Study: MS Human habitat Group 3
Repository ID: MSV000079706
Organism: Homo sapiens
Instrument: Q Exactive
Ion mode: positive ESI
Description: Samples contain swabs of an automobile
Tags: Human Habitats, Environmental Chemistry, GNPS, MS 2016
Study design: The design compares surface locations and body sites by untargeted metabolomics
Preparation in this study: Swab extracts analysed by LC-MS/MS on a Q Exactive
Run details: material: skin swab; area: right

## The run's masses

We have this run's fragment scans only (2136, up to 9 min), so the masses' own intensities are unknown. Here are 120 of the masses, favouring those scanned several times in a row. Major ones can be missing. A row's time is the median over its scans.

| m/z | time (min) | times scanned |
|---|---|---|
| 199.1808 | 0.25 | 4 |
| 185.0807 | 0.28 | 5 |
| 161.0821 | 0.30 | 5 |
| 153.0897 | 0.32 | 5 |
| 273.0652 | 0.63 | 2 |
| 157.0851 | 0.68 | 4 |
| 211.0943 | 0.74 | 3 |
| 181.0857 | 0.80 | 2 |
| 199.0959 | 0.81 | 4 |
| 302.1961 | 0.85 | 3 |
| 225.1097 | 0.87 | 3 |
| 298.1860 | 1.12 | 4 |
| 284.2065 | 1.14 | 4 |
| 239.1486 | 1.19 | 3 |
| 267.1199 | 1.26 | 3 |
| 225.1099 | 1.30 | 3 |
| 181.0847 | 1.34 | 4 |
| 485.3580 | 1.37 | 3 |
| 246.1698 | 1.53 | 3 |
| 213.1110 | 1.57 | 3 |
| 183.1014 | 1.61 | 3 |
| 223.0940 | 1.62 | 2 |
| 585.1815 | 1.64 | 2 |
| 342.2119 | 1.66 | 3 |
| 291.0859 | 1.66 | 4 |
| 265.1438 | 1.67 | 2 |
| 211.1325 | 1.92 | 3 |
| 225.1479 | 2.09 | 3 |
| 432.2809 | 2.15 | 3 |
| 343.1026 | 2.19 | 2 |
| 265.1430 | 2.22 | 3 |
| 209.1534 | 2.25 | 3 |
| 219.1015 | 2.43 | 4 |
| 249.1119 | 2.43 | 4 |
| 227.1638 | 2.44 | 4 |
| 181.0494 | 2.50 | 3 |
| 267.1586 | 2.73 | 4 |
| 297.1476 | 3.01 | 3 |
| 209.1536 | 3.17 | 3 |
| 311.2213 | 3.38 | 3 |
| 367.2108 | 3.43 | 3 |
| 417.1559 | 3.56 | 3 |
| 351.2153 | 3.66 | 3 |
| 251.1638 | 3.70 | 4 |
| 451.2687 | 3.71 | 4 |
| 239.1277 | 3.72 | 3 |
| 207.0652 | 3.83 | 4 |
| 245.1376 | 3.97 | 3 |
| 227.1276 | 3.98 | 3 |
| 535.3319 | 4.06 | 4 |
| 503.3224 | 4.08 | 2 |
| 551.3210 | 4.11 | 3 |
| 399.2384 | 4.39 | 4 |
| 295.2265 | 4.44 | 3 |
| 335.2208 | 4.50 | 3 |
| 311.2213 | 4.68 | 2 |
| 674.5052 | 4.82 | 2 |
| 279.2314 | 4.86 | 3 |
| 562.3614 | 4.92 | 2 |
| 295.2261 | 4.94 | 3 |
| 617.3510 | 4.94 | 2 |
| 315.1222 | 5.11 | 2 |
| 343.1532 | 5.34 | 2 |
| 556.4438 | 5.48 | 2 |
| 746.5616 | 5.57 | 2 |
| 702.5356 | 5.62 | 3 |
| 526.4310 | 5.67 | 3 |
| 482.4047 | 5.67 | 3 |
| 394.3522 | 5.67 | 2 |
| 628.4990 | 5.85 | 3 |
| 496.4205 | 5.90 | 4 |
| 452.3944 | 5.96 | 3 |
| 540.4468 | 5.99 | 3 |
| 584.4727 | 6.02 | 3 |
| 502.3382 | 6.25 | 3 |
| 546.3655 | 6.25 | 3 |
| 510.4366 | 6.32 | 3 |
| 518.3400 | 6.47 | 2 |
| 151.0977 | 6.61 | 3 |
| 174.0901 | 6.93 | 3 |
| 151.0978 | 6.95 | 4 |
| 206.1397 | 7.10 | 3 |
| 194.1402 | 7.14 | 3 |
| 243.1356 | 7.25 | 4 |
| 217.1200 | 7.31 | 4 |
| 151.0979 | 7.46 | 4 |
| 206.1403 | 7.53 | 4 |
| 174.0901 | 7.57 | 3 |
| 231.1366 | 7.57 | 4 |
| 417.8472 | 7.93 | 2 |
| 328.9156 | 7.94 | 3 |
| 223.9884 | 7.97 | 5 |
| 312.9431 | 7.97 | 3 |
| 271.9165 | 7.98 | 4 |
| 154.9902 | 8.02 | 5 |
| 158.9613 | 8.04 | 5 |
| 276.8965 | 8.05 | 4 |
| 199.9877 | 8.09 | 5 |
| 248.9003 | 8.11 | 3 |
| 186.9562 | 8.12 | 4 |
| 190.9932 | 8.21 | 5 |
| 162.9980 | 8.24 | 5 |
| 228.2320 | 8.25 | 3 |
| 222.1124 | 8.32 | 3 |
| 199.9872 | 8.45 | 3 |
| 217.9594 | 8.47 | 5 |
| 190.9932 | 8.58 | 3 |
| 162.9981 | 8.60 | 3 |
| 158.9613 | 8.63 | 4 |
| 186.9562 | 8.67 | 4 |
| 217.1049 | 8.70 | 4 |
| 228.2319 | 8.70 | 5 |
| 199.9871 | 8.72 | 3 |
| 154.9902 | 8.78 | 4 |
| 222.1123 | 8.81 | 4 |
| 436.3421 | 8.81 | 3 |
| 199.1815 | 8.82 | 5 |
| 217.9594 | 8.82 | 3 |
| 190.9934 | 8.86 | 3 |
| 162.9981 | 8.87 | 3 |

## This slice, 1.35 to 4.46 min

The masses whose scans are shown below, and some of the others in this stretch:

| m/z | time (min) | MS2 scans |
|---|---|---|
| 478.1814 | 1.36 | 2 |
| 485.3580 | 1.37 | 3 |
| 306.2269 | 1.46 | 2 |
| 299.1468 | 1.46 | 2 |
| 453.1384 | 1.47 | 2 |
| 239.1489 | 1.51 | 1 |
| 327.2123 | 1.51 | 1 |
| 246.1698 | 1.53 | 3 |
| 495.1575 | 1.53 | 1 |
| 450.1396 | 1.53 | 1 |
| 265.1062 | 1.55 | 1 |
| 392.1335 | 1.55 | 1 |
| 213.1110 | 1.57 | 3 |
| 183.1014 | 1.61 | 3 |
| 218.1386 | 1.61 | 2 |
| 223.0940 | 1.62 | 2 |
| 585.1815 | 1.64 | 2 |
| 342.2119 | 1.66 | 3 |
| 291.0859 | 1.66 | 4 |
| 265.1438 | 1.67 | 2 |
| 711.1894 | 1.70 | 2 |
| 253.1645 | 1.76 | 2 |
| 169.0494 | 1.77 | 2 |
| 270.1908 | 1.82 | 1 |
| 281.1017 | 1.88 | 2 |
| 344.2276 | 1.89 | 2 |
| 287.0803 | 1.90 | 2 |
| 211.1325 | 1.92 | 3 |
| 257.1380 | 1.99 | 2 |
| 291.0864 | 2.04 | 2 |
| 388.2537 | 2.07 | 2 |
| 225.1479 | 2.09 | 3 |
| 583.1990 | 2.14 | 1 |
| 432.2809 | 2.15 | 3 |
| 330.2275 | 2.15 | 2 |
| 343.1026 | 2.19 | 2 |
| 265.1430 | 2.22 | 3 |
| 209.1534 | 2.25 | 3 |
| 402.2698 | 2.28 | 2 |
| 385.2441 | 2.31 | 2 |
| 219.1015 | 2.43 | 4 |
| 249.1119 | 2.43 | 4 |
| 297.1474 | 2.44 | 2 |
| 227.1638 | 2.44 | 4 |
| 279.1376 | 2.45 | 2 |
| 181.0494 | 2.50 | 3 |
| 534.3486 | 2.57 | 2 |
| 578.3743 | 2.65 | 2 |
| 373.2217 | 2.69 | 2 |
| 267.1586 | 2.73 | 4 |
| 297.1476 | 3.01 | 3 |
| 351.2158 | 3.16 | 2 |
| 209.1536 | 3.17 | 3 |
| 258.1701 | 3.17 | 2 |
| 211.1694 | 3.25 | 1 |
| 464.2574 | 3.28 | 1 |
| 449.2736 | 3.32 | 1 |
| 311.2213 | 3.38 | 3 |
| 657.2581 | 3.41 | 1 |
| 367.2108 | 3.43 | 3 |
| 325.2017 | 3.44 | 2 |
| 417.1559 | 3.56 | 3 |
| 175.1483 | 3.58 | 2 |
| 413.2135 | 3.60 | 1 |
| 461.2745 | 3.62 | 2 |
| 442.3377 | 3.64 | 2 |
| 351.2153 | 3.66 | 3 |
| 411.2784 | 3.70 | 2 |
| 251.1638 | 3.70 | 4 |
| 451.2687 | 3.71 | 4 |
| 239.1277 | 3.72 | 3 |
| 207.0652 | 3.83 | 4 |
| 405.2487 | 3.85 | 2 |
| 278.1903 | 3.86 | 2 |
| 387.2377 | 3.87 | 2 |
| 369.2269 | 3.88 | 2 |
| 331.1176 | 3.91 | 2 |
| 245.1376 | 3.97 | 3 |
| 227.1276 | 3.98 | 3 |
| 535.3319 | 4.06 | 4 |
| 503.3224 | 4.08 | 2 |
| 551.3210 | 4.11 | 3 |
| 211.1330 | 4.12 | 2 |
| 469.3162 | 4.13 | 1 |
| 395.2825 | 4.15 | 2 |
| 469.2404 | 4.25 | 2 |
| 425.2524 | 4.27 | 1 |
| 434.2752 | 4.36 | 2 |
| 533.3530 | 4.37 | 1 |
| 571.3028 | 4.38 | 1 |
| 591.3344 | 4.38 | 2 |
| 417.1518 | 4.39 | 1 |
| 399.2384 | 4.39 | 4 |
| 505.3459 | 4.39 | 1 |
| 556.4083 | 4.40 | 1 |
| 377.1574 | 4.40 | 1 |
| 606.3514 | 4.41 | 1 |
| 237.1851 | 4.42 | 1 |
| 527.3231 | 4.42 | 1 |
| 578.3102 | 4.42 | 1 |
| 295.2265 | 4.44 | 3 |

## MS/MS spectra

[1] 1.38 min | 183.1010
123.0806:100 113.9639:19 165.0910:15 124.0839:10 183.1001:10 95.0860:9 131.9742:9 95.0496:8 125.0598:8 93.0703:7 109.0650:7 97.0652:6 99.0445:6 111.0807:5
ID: Composition C10H15O3+; not identified further. Confidence 0.99.
Peaks: 183.1001: C10H15O3+ (precursor) | 165.0910: C10H13O2+ (H2O lost) | 125.0598: C7H9O2+ (C3H6O lost) | 123.0806: C8H11O+ (C2H4O2 lost) | 111.0807: C7H11O+ (C3H4O2 lost) | 109.0650: C7H9O+ (C3H6O2 lost) | 99.0445: C5H7O2+ (C5H8O lost) | 97.0652: C6H9O+ (C4H6O2 lost) | 95.0860: C7H11+ (C3H4O3 lost) | 95.0496: C6H7O+ (C4H8O2 lost) | 93.0703: C7H9+ (C3H6O3 lost)

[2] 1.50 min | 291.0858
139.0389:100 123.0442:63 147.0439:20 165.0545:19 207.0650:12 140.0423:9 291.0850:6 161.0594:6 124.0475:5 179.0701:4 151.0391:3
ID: C15H14O6, seen as [M+H]+. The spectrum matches epicatechin, Oc1cc(O)c2c(c1)OC(c1ccc(O)c(O)c1)C(O)C2 (MSI level 2). The isomer 3`,4,4`,5,7-Pentahydroxyflavan (Oc1cc(O)c2c(c1)OC(c1ccc(O)c(O)c1)CC2O) fits about as well.
Peaks: 291.0850: C15H15O6+ (precursor) | 207.0650: C11H11O4+ (C4H4O2 lost) | 179.0701: C10H11O3+ | 165.0545: C9H9O3+ | 161.0594: C10H9O2+ | 151.0391: C8H7O3+ | 147.0439: C9H7O2+ | 139.0389: C7H7O3+ | 123.0442: C7H7O2+

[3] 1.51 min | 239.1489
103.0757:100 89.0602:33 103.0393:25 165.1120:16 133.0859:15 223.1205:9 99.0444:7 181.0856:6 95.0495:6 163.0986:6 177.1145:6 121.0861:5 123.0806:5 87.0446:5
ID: Ion C10H23O6+, likely [M+H]+ of C10H22O6; structure open. Confidence 0.98.
Peaks: 165.1120: C7H17O4+ (C3H6O2 lost) | 123.0806: C8H11O+ | 121.0861: C5H13O3+ | 103.0757: C5H11O2+ | 103.0393: C4H7O3+ | 99.0444: C5H7O2+ | 95.0495: C6H7O+ | 89.0602: C4H9O2+ | 87.0446: C4H7O2+

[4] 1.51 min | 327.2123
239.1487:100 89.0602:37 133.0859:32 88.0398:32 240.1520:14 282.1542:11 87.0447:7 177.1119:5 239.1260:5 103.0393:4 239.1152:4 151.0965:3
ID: Ion C13H31N2O7+, likely [M+NH4]+ of C13H27NO7; structure open. Confidence 0.81.
Peaks: 282.1542: C11H24NO7+ (C2H7N lost) | 239.1487: C10H23O6+ (C3H8N2O lost) | 177.1119: C8H17O4+ | 103.0393: C4H7O3+ | 89.0602: C4H9O2+ | 88.0398: C3H6NO2+ | 87.0447: C4H7O2+

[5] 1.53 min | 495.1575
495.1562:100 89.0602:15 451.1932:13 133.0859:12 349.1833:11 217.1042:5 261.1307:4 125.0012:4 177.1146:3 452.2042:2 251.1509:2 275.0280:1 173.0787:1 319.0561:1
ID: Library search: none. No formula scored well. Small ions: 89.0602 C4H9O2+.

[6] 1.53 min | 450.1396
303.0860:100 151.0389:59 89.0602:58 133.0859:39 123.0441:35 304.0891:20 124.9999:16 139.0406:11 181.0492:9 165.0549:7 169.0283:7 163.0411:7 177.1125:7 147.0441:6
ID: Ion formula probably C21H24NO10+. Confidence 0.52.
Peaks: 303.0860: C16H15O6+ | 181.0492: C9H9O4+ | 177.1125: C8H17O4+ | 165.0549: C9H9O3+ | 151.0389: C8H7O3+ | 147.0441: C9H7O2+ | 123.0441: C7H7O2+ | 89.0602: C4H9O2+

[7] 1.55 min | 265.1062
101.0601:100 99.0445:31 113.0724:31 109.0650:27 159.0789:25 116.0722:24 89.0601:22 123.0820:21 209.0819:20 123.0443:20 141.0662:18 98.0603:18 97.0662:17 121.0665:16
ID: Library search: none. No formula scored well. Small ions: 141.0662 C6H9N2O2+, 123.0443 C7H7O2+, 109.0650 C7H9O+, 101.0601 C5H9O2+, 99.0445 C5H7O2+, 98.0603 C5H8NO+, 89.0601 C4H9O2+.

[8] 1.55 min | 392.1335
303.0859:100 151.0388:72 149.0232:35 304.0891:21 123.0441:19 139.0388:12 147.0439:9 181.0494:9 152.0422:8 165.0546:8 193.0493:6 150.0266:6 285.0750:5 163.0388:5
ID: Ion C19H22NO8+, likely [M+NH4]+ of C19H18O8; structure open. Confidence 0.89.
Peaks: 303.0859: C16H15O6+ (C3H7NO2 lost) | 285.0750: C16H13O5+ | 193.0493: C10H9O4+ | 181.0494: C9H9O4+ | 165.0546: C9H9O3+ | 163.0388: C9H7O3+ | 151.0388: C8H7O3+ | 149.0232: C8H5O3+ | 147.0439: C9H7O2+ | 139.0388: C7H7O3+ | 123.0441: C7H7O2+

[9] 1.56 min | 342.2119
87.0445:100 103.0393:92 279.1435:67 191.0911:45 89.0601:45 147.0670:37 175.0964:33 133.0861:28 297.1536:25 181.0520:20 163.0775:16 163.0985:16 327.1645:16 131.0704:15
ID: Composition C14H32NO8+; not identified further. Confidence 0.96.
Peaks: 297.1536: C12H25O8+ (C2H7N lost) | 279.1435: C12H23O7+ | 175.0964: C8H15O4+ | 163.0985: C10H13NO+• | 131.0704: C6H11O3+ | 103.0393: C4H7O3+ | 89.0601: C4H9O2+ | 87.0445: C4H7O2+

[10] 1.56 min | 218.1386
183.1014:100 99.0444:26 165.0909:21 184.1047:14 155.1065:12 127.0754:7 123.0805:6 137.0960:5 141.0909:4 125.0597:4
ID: Ion C10H20NO4+, likely [M+NH4]+ of C10H16O4; structure open. Confidence 0.99.
Ranked candidates for C10H16O4 [M+NH4]+: 6,9-dioxo-decanoic acid, CC(=O)CCC(=O)CCCCC(=O)O, p=0.18 | none of these, p=0.82
Peaks: 183.1014: C10H15O3+ (H2O + NH3 lost) | 165.0909: C10H13O2+ (2 H2O + NH3 lost) | 155.1065: C9H15O2+ (CH5NO2 lost) | 141.0909: C8H13O2+ (C2H7NO2 lost) | 137.0960: C9H13O+ | 127.0754: C7H11O2+ (C3H9NO2 lost) | 123.0805: C8H11O+ | 99.0444: C5H7O2+

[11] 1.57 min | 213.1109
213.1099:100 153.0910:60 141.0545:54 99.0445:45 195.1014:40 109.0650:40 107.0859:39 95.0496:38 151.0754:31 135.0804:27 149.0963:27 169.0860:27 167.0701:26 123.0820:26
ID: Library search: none. No formula scored well. Neutral losses: H2O to 195.1014, C2H6O to 167.0701, C2H4O2 to 153.0910, CH2O2 + H2O to 149.0963. Small ions: 149.0963 C10H13O+, 141.0545 C7H9O3+, 135.0804 C9H11O+, 109.0650 C7H9O+, 107.0859 C8H11+, 99.0445 C5H7O2+, 95.0496 C6H7O+.

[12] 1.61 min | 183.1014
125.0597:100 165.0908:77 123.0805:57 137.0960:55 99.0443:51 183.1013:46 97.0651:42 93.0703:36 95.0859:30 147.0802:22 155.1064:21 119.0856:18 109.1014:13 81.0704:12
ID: Appears at about the same time as scan 10, and together they fit one molecule, C10H16O4, as [M+NH4]+ there and [M+H-H2O]+ here. So this ion is probably C10H15O3+.
Peaks: 183.1013: C10H15O3+ (precursor) | 165.0908: C10H13O2+ (H2O lost) | 155.1064: C9H15O2+ (CO lost) | 147.0802: C10H11O+ (2 H2O lost) | 137.0960: C9H13O+ (CH2O2 lost) | 125.0597: C7H9O2+ (C3H6O lost) | 123.0805: C8H11O+ (C2H4O2 lost) | 119.0856: C9H11+ (CH2O2 + H2O lost) | 109.1014: C8H13+ (C2H2O3 lost) | 99.0443: C5H7O2+ (C5H8O lost) | 97.0651: C6H9O+ (C4H6O2 lost) | 95.0859: C7H11+ (C3H4O3 lost) | 93.0703: C7H9+ (C3H6O3 lost) | 81.0704: C6H9+

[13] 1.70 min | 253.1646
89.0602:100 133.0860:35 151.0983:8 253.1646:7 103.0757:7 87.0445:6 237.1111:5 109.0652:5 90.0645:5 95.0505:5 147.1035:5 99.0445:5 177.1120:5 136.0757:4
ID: Ion C11H25O6+, likely [M+H]+ of C11H24O6; structure open. Confidence 0.99.
Peaks: 253.1646: C11H25O6+ (precursor) | 177.1120: C8H17O4+ (C3H8O2 lost) | 109.0652: C7H9O+ | 103.0757: C5H11O2+ | 99.0445: C5H7O2+ | 89.0602: C4H9O2+ | 87.0445: C4H7O2+

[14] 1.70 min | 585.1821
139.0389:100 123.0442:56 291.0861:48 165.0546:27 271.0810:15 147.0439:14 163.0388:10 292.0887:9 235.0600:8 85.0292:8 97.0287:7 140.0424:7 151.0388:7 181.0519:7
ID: Composition C26H33O15+; not identified further. Confidence 1.00.
Peaks: 291.0861: C15H15O6+ | 271.0810: C12H15O7+ | 235.0600: C12H11O5+ | 165.0546: C9H9O3+ | 163.0388: C9H7O3+ | 151.0388: C8H7O3+ | 147.0439: C9H7O2+ | 139.0389: C7H7O3+ | 123.0442: C7H7O2+ | 97.0287: C5H5O2+ | 85.0292: C4H5O2+

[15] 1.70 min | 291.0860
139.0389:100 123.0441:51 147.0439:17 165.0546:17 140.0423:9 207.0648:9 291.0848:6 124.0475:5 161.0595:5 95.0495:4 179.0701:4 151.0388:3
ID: Putatively epicatechin (C15H14O6, [M+H]+): Oc1cc(O)c2c(c1)OC(c1ccc(O)c(O)c1)C(O)C2 Alternative with the same formula: 3`,4,4`,5,7-Pentahydroxyflavan (Oc1cc(O)c2c(c1)OC(c1ccc(O)c(O)c1)CC2O).
Peaks: 291.0848: C15H15O6+ (precursor) | 207.0648: C11H11O4+ (C4H4O2 lost) | 179.0701: C10H11O3+ | 165.0546: C9H9O3+ | 161.0595: C10H9O2+ | 151.0388: C8H7O3+ | 147.0439: C9H7O2+ | 139.0389: C7H7O3+ | 123.0441: C7H7O2+ | 95.0495: C6H7O+

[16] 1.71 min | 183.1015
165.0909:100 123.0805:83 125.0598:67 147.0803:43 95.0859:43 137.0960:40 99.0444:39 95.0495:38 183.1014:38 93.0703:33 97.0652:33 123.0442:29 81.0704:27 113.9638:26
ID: Elutes with scan 10, and together they fit one molecule, C10H16O4, as [M+NH4]+ there and [M+H-H2O]+ here. That would make the ion C10H15O3+.
Peaks: 183.1014: C10H15O3+ (precursor) | 165.0909: C10H13O2+ (H2O lost) | 147.0803: C10H11O+ (2 H2O lost) | 137.0960: C9H13O+ (CH2O2 lost) | 125.0598: C7H9O2+ (C3H6O lost) | 123.0805: C8H11O+ (C2H4O2 lost) | 123.0442: C7H7O2+ (C3H8O lost) | 99.0444: C5H7O2+ (C5H8O lost) | 97.0652: C6H9O+ (C4H6O2 lost) | 95.0859: C7H11+ (C3H4O3 lost) | 95.0495: C6H7O+ (C4H8O2 lost) | 93.0703: C7H9+ (C3H6O3 lost) | 81.0704: C6H9+

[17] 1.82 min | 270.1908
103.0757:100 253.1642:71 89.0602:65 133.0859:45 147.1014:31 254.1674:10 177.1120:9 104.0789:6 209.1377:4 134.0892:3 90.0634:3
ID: Comes out with scan 13, and together they fit one molecule, C11H24O6, as [M+H]+ there and [M+NH4]+ here. 2,5,8,11,14-Pentaoxahexadecan-16-ol, COCCOCCOCCOCCOCCO; C11H24O6, [M+NH4]+. No standard was run. Confidence 0.95.
Ranked candidates for C11H24O6 [M+NH4]+: 2,5,8,11,14-Pentaoxahexadecan-16-ol, COCCOCCOCCOCCOCCO, p=0.95 | none of these, p=0.05
Peaks: 253.1642: C11H25O6+ (NH3 lost) | 177.1120: C8H17O4+ | 147.1014: C7H15O3+ (*CCOCCOCCOC) | 103.0757: C5H11O2+ (*CCOCCOC) | 89.0602: C4H9O2+

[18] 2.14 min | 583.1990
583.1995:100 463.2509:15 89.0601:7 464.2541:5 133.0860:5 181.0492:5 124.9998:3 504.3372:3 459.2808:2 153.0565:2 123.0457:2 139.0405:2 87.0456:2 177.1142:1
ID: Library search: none. No formula scored well. Small ions: 89.0601 C4H9O2+.

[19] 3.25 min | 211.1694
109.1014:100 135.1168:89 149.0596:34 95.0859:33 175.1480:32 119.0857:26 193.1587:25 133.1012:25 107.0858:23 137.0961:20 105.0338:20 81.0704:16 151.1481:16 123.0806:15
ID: Ion C13H23O2+, likely [M+H]+ of C13H22O2; structure open. Confidence 0.82.
Peaks: 193.1587: C13H21O+ (H2O lost) | 175.1480: C13H19+ (2 H2O lost) | 151.1481: C11H19+ (C2H4O2 lost) | 137.0961: C9H13O+ (C4H10O lost) | 135.1168: C10H15+ (C3H8O2 lost) | 123.0806: C8H11O+ (C5H12O lost) | 109.1014: C8H13+ | 107.0858: C8H11+ | 95.0859: C7H11+ | 81.0704: C6H9+

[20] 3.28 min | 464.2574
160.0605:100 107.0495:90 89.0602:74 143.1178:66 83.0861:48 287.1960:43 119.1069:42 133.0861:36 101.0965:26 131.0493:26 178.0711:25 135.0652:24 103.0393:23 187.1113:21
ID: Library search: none. No formula scored well. Small ions: 143.1178 C7H15N2O+, 119.1069 C6H15O2+, 107.0495 C7H7O+, 103.0393 C4H7O3+, 101.0965 C6H13O+, 89.0602 C4H9O2+, 83.0861 C6H11+.

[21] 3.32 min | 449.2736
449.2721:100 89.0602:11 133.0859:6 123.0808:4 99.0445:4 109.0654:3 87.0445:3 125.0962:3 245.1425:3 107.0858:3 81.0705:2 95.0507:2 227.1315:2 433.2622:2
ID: Ion formula probably C20H42NaO9+. Another ion of the same compound would help confirm this.

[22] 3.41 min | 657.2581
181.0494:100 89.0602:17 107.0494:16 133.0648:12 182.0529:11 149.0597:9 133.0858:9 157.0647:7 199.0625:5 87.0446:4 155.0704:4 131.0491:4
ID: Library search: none. No formula scored well. Small ions: 107.0494 C7H7O+, 89.0602 C4H9O2+.

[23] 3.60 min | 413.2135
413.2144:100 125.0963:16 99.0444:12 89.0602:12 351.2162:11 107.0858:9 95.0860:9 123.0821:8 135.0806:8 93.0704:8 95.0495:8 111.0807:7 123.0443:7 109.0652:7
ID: Ion C19H34NaO8+, likely [M+Na]+ of C19H34O8; structure open. Another ion of the same compound would help confirm this. Confidence 0.74.
Peaks: 413.2144: C19H34NaO8+ (precursor) | 135.0806: C9H11O+ | 125.0963: C8H13O+ | 123.0443: C7H7O2+ | 111.0807: C7H11O+ | 109.0652: C7H9O+ | 107.0858: C8H11+ | 99.0444: C5H7O2+ | 95.0860: C7H11+ | 95.0495: C6H7O+ | 93.0704: C7H9+ | 89.0602: C4H9O2+

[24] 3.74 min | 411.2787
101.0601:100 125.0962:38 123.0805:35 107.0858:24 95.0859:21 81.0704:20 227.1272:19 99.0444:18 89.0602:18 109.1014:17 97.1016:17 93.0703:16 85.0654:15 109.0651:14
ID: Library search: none. No formula scored well. Small ions: 125.0962 C8H13O+, 123.0805 C8H11O+, 109.1014 C8H13+, 109.0651 C7H9O+, 107.0858 C8H11+, 101.0601 C5H9O2+, 99.0444 C5H7O2+, 97.1016 C7H13+, 95.0859 C7H11+, 93.0703 C7H9+, 89.0602 C4H9O2+, 85.0654 C5H9O+, 81.0704 C6H9+.

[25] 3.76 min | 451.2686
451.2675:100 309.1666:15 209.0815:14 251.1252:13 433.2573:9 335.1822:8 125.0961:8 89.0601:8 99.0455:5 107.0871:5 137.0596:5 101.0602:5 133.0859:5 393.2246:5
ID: Composition C25H39O7+; not identified further. This scan alone may not settle the call.

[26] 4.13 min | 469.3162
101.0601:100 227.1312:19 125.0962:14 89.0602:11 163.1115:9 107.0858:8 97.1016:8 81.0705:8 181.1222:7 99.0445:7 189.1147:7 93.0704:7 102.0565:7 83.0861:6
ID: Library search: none. No formula scored well. Small ions: 125.0962 C8H13O+, 107.0858 C8H11+, 101.0601 C5H9O2+, 99.0445 C5H7O2+, 97.1016 C7H13+, 93.0704 C7H9+, 89.0602 C4H9O2+, 83.0861 C6H11+, 81.0705 C6H9+.

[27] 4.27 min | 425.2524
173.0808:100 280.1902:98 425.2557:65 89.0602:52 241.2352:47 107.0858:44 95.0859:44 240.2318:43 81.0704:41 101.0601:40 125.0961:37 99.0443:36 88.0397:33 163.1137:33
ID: Ion formula probably C23H37O7+. Another ion of the same compound would help confirm this. Confidence 0.69.
Peaks: 425.2557: C23H37O7+ (precursor) | 173.0808: C8H13O4+ | 125.0961: C8H13O+ | 107.0858: C8H11+ | 101.0601: C5H9O2+ | 99.0443: C5H7O2+ | 95.0859: C7H11+ | 89.0602: C4H9O2+ | 81.0704: C6H9+

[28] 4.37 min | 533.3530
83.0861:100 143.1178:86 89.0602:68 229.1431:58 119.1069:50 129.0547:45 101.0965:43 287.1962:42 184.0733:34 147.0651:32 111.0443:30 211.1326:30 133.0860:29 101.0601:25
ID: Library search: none. No formula scored well. Small ions: 143.1178 C7H15N2O+, 129.0547 C6H9O3+, 119.1069 C6H15O2+, 111.0443 C6H7O2+, 101.0965 C6H13O+, 101.0601 C5H9O2+, 89.0602 C4H9O2+, 83.0861 C6H11+.

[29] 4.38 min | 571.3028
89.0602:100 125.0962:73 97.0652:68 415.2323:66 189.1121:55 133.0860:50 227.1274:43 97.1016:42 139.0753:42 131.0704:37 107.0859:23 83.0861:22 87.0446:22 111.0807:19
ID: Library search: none. Ranked ion formulas (unconfirmed): C29H48O9P+ 0.26. Small ions: 131.0704 C6H11O3+, 125.0962 C8H13O+, 111.0807 C7H11O+, 107.0859 C8H11+, 97.1016 C7H13+, 97.0652 C6H9O+, 89.0602 C4H9O2+, 87.0446 C4H7O2+, 83.0861 C6H11+.

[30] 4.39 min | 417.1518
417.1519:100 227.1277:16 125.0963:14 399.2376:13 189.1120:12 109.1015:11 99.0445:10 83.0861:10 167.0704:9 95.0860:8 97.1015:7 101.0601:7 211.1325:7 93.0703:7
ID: Ion C20H26NaO8+, likely [M+Na]+ of C20H26O8; structure open. Another ion of the same compound would help confirm this. Confidence 0.89.
Peaks: 417.1519: C20H26NaO8+ (precursor) | 227.1277: C12H19O4+ | 211.1325: C12H19O3+ | 189.1120: C9H17O4+ | 167.0704: C9H11O3+ | 125.0963: C8H13O+ | 109.1015: C8H13+ | 101.0601: C5H9O2+ | 99.0445: C5H7O2+ | 97.1015: C7H13+ | 95.0860: C7H11+ | 93.0703: C7H9+ | 83.0861: C6H11+

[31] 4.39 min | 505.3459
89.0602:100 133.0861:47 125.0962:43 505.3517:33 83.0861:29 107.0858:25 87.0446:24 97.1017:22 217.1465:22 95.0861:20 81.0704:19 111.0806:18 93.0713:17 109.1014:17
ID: [M+H]+ of C29H48N2O3S; a weak lead is Saridegib, CC1=C2CC3C(CCC4CC(NS(C)(=O)=O)CCC43C)C2CCC2(C1)OC1CC(C)CNC1C2C or something close to it. Confidence 0.53.
Ranked candidates for C29H48N2O3S [M+H]+: Saridegib, CC1=C2CC3C(CCC4CC(NS(C)(=O)=O)CCC43C)C2CCC2(C1)OC1CC(C)CNC1C2C, p=0.34 | none of these, p=0.66
Peaks: 505.3517: C29H49N2O3S+ (precursor) | 217.1465: C14H19NO+• | 125.0962: C8H13O+ | 111.0806: C7H11O+ | 109.1014: C8H13+ | 107.0858: C8H11+ | 97.1017: C7H13+ | 95.0861: C7H11+ | 87.0446: C4H7O2+ | 83.0861: C6H11+ | 81.0704: C6H9+

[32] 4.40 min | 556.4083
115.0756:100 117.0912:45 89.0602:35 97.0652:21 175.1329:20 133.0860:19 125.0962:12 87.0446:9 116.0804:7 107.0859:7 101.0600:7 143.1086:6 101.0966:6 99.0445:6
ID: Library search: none. No formula scored well. Small ions: 125.0962 C8H13O+, 117.0912 C6H13O2+, 115.0756 C6H11O2+, 107.0859 C8H11+, 101.0966 C6H13O+, 101.0600 C5H9O2+, 99.0445 C5H7O2+, 97.0652 C6H9O+, 89.0602 C4H9O2+, 87.0446 C4H7O2+.

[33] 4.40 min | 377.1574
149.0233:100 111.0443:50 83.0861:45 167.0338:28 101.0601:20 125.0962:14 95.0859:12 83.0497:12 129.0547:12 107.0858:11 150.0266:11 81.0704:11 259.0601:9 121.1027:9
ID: Ion formula probably C20H25O7+. Another ion of the same compound would help confirm this. Confidence 0.78.
Peaks: 259.0601: C14H11O5+ | 167.0338: C8H7O4+ | 149.0233: C8H5O3+ | 129.0547: C6H9O3+ | 125.0962: C8H13O+ | 111.0443: C6H7O2+ | 107.0858: C8H11+ | 101.0601: C5H9O2+ | 95.0859: C7H11+ | 83.0861: C6H11+ | 83.0497: C5H7O+ | 81.0704: C6H9+

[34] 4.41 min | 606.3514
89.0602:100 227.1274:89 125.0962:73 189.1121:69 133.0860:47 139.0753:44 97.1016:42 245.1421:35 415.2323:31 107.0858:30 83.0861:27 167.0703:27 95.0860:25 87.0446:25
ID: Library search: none. Ranked ion formulas (unconfirmed): C28H53N3O9P+ 0.33. Small ions: 125.0962 C8H13O+, 107.0858 C8H11+, 97.1016 C7H13+, 95.0860 C7H11+, 89.0602 C4H9O2+, 87.0446 C4H7O2+, 83.0861 C6H11+.

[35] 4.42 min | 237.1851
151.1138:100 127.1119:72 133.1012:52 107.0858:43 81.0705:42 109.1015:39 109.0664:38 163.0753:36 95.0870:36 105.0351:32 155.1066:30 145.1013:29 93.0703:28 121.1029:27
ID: Ion C15H25O2+, likely [M+H]+ of C15H24O2; structure open.

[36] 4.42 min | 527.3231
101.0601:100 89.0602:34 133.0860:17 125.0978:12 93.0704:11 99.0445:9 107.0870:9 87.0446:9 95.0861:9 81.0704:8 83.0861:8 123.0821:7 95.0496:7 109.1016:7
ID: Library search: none. Ranked ion formulas (unconfirmed): C28H47O9+ 0.14. Small ions: 109.1016 C8H13+, 101.0601 C5H9O2+, 99.0445 C5H7O2+, 95.0861 C7H11+, 95.0496 C6H7O+, 93.0704 C7H9+, 89.0602 C4H9O2+, 87.0446 C4H7O2+, 83.0861 C6H11+, 81.0704 C6H9+.

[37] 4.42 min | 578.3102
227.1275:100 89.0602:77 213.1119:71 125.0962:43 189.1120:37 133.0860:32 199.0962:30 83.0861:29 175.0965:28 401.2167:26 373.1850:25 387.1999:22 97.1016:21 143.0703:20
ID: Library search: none. No formula scored well. Small ions: 143.0703 C7H11O3+, 125.0962 C8H13O+, 97.1016 C7H13+, 89.0602 C4H9O2+, 83.0861 C6H11+.

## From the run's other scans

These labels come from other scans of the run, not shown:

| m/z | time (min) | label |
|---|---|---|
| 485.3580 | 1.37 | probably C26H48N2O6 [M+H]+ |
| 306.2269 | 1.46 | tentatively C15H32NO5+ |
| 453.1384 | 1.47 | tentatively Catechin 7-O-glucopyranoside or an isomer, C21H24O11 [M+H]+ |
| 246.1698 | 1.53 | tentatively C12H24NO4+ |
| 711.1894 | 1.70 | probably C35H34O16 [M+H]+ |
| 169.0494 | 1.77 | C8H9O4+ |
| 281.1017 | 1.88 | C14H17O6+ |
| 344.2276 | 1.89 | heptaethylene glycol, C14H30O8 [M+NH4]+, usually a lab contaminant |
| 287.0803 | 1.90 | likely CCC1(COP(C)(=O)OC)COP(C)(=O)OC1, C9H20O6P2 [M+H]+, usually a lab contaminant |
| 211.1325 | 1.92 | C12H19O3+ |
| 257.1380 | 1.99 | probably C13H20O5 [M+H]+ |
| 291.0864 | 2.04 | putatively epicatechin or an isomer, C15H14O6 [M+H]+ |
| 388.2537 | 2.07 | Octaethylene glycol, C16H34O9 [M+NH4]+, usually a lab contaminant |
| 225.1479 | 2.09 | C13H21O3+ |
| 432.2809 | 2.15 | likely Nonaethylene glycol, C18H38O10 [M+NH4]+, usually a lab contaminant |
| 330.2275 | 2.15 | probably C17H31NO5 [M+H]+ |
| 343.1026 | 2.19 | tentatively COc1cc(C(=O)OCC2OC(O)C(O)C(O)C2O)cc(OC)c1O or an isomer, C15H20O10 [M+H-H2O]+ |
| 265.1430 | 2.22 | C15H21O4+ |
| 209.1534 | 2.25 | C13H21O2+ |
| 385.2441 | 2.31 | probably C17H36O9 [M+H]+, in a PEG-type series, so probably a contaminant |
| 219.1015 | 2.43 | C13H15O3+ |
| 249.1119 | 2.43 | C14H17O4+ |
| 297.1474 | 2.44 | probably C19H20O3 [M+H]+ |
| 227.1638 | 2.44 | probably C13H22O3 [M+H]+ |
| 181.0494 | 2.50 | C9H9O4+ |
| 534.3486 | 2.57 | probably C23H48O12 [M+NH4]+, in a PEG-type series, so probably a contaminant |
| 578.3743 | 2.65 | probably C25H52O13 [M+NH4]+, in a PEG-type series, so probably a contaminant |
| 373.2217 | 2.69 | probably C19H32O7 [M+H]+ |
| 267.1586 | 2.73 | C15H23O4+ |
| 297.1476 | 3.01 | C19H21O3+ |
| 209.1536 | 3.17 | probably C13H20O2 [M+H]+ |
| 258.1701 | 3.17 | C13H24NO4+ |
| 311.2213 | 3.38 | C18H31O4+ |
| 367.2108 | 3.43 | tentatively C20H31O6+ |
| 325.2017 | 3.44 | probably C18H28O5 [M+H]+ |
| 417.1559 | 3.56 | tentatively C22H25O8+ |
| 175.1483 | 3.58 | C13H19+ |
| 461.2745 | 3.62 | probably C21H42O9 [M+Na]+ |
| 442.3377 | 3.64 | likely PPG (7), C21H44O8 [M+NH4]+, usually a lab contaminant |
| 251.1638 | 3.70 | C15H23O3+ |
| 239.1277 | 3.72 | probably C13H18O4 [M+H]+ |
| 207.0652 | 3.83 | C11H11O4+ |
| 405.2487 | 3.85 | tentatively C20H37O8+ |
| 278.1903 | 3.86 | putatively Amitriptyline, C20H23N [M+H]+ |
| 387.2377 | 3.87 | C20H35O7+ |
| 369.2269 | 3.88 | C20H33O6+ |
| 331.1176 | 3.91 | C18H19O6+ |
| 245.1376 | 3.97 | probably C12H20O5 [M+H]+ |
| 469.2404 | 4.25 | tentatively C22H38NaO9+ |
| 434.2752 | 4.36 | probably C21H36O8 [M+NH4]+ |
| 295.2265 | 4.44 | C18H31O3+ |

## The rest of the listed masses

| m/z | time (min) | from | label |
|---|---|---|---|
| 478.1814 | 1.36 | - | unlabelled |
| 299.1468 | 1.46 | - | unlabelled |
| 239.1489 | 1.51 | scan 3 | probably C10H22O6 [M+H]+, in a PEG-type series, so probably a contaminant |
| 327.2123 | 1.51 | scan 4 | probably C13H27NO7 [M+NH4]+ |
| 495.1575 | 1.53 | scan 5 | unlabelled |
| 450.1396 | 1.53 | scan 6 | tentatively C21H24NO10+ |
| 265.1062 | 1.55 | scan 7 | unlabelled |
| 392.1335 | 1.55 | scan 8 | probably C19H18O8 [M+NH4]+ |
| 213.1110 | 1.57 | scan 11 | unlabelled |
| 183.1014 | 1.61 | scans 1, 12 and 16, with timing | probably [M+H-H2O]+ of the molecule that gives 218.1386 (C10H16O4) |
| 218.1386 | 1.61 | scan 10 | probably C10H16O4 [M+NH4]+ |
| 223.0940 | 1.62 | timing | probably [M+Na]+ of the molecule that gives 218.1386 (C10H16O4) |
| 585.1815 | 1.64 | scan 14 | C26H33O15+ |
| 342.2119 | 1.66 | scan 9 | C14H32NO8+ |
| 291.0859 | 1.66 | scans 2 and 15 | putatively epicatechin or an isomer, C15H14O6 [M+H]+ |
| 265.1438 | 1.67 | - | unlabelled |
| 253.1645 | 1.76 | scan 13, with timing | probably [M+H]+ of the molecule that gives 270.1908 (2,5,8,11,14-Pentaoxahexadecan-16-ol), usually a lab contaminant |
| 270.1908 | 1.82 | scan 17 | 2,5,8,11,14-Pentaoxahexadecan-16-ol, C11H24O6 [M+NH4]+, usually a lab contaminant |
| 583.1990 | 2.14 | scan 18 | unlabelled |
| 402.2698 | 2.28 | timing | probably [M+NH4]+ of the molecule that gives 385.2441 (C17H36O9), in a PEG-type series, so probably a contaminant |
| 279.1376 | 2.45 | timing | probably [M+H-H2O]+ of the molecule that gives 297.1474 (C19H20O3) |
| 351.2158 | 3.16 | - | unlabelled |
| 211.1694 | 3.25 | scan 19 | probably C13H22O2 [M+H]+ |
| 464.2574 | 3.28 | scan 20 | unlabelled |
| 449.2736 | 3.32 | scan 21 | tentatively C20H42NaO9+ |
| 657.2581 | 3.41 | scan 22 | unlabelled |
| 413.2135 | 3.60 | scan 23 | probably C19H34O8 [M+Na]+ |
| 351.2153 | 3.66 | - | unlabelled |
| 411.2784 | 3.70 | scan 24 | unlabelled |
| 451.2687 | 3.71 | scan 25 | probably C25H39O7+ |
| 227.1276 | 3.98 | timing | probably [M+H-H2O]+ of the molecule that gives 245.1376 (C12H20O5) |
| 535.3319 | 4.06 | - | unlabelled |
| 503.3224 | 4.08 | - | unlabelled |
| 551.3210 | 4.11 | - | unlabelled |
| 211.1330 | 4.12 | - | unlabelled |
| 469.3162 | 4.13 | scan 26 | unlabelled |
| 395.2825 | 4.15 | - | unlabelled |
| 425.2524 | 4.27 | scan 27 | tentatively C23H37O7+ |
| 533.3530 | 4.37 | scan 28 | unlabelled |
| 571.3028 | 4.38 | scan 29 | unlabelled |
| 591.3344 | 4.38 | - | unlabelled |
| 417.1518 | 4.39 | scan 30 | probably C20H26O8 [M+Na]+ |
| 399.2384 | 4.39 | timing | probably [M+H-H2O]+ of the molecule that gives 434.2752 (C21H36O8) |
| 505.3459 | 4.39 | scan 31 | tentatively Saridegib or an isomer, C29H48N2O3S [M+H]+ |
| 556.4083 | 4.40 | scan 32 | unlabelled |
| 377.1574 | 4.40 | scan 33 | tentatively C20H25O7+ |
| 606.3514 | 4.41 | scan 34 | unlabelled |
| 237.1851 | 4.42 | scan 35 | probably C15H24O2 [M+H]+ |
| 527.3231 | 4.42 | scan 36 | unlabelled |
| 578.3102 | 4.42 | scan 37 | unlabelled |

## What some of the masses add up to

- At 1.61 min, 3 masses probably come from one molecule, C10H16O4: 218.1386 [M+NH4]+, 223.0940 [M+Na]+ and 183.1014 [M+H-H2O]+.
- At 1.82 min, 2 masses probably come from one molecule, 2,5,8,11,14-Pentaoxahexadecan-16-ol (C11H24O6), usually a lab contaminant: 270.1908 [M+NH4]+ and 253.1645 [M+H]+.
- At 2.31 min, 2 masses probably come from one molecule, C17H36O9, in a PEG-type series, so probably a contaminant: 385.2441 [M+H]+ and 402.2698 [M+NH4]+.
- At 2.44 min, 2 masses probably come from one molecule, C19H20O3: 297.1474 [M+H]+ and 279.1376 [M+H-H2O]+.
- At 3.97 min, 2 masses probably come from one molecule, C12H20O5: 245.1376 [M+H]+ and 227.1276 [M+H-H2O]+.
- At 4.36 min, 2 masses probably come from one molecule, C21H36O8: 434.2752 [M+NH4]+ and 399.2384 [M+H-H2O]+.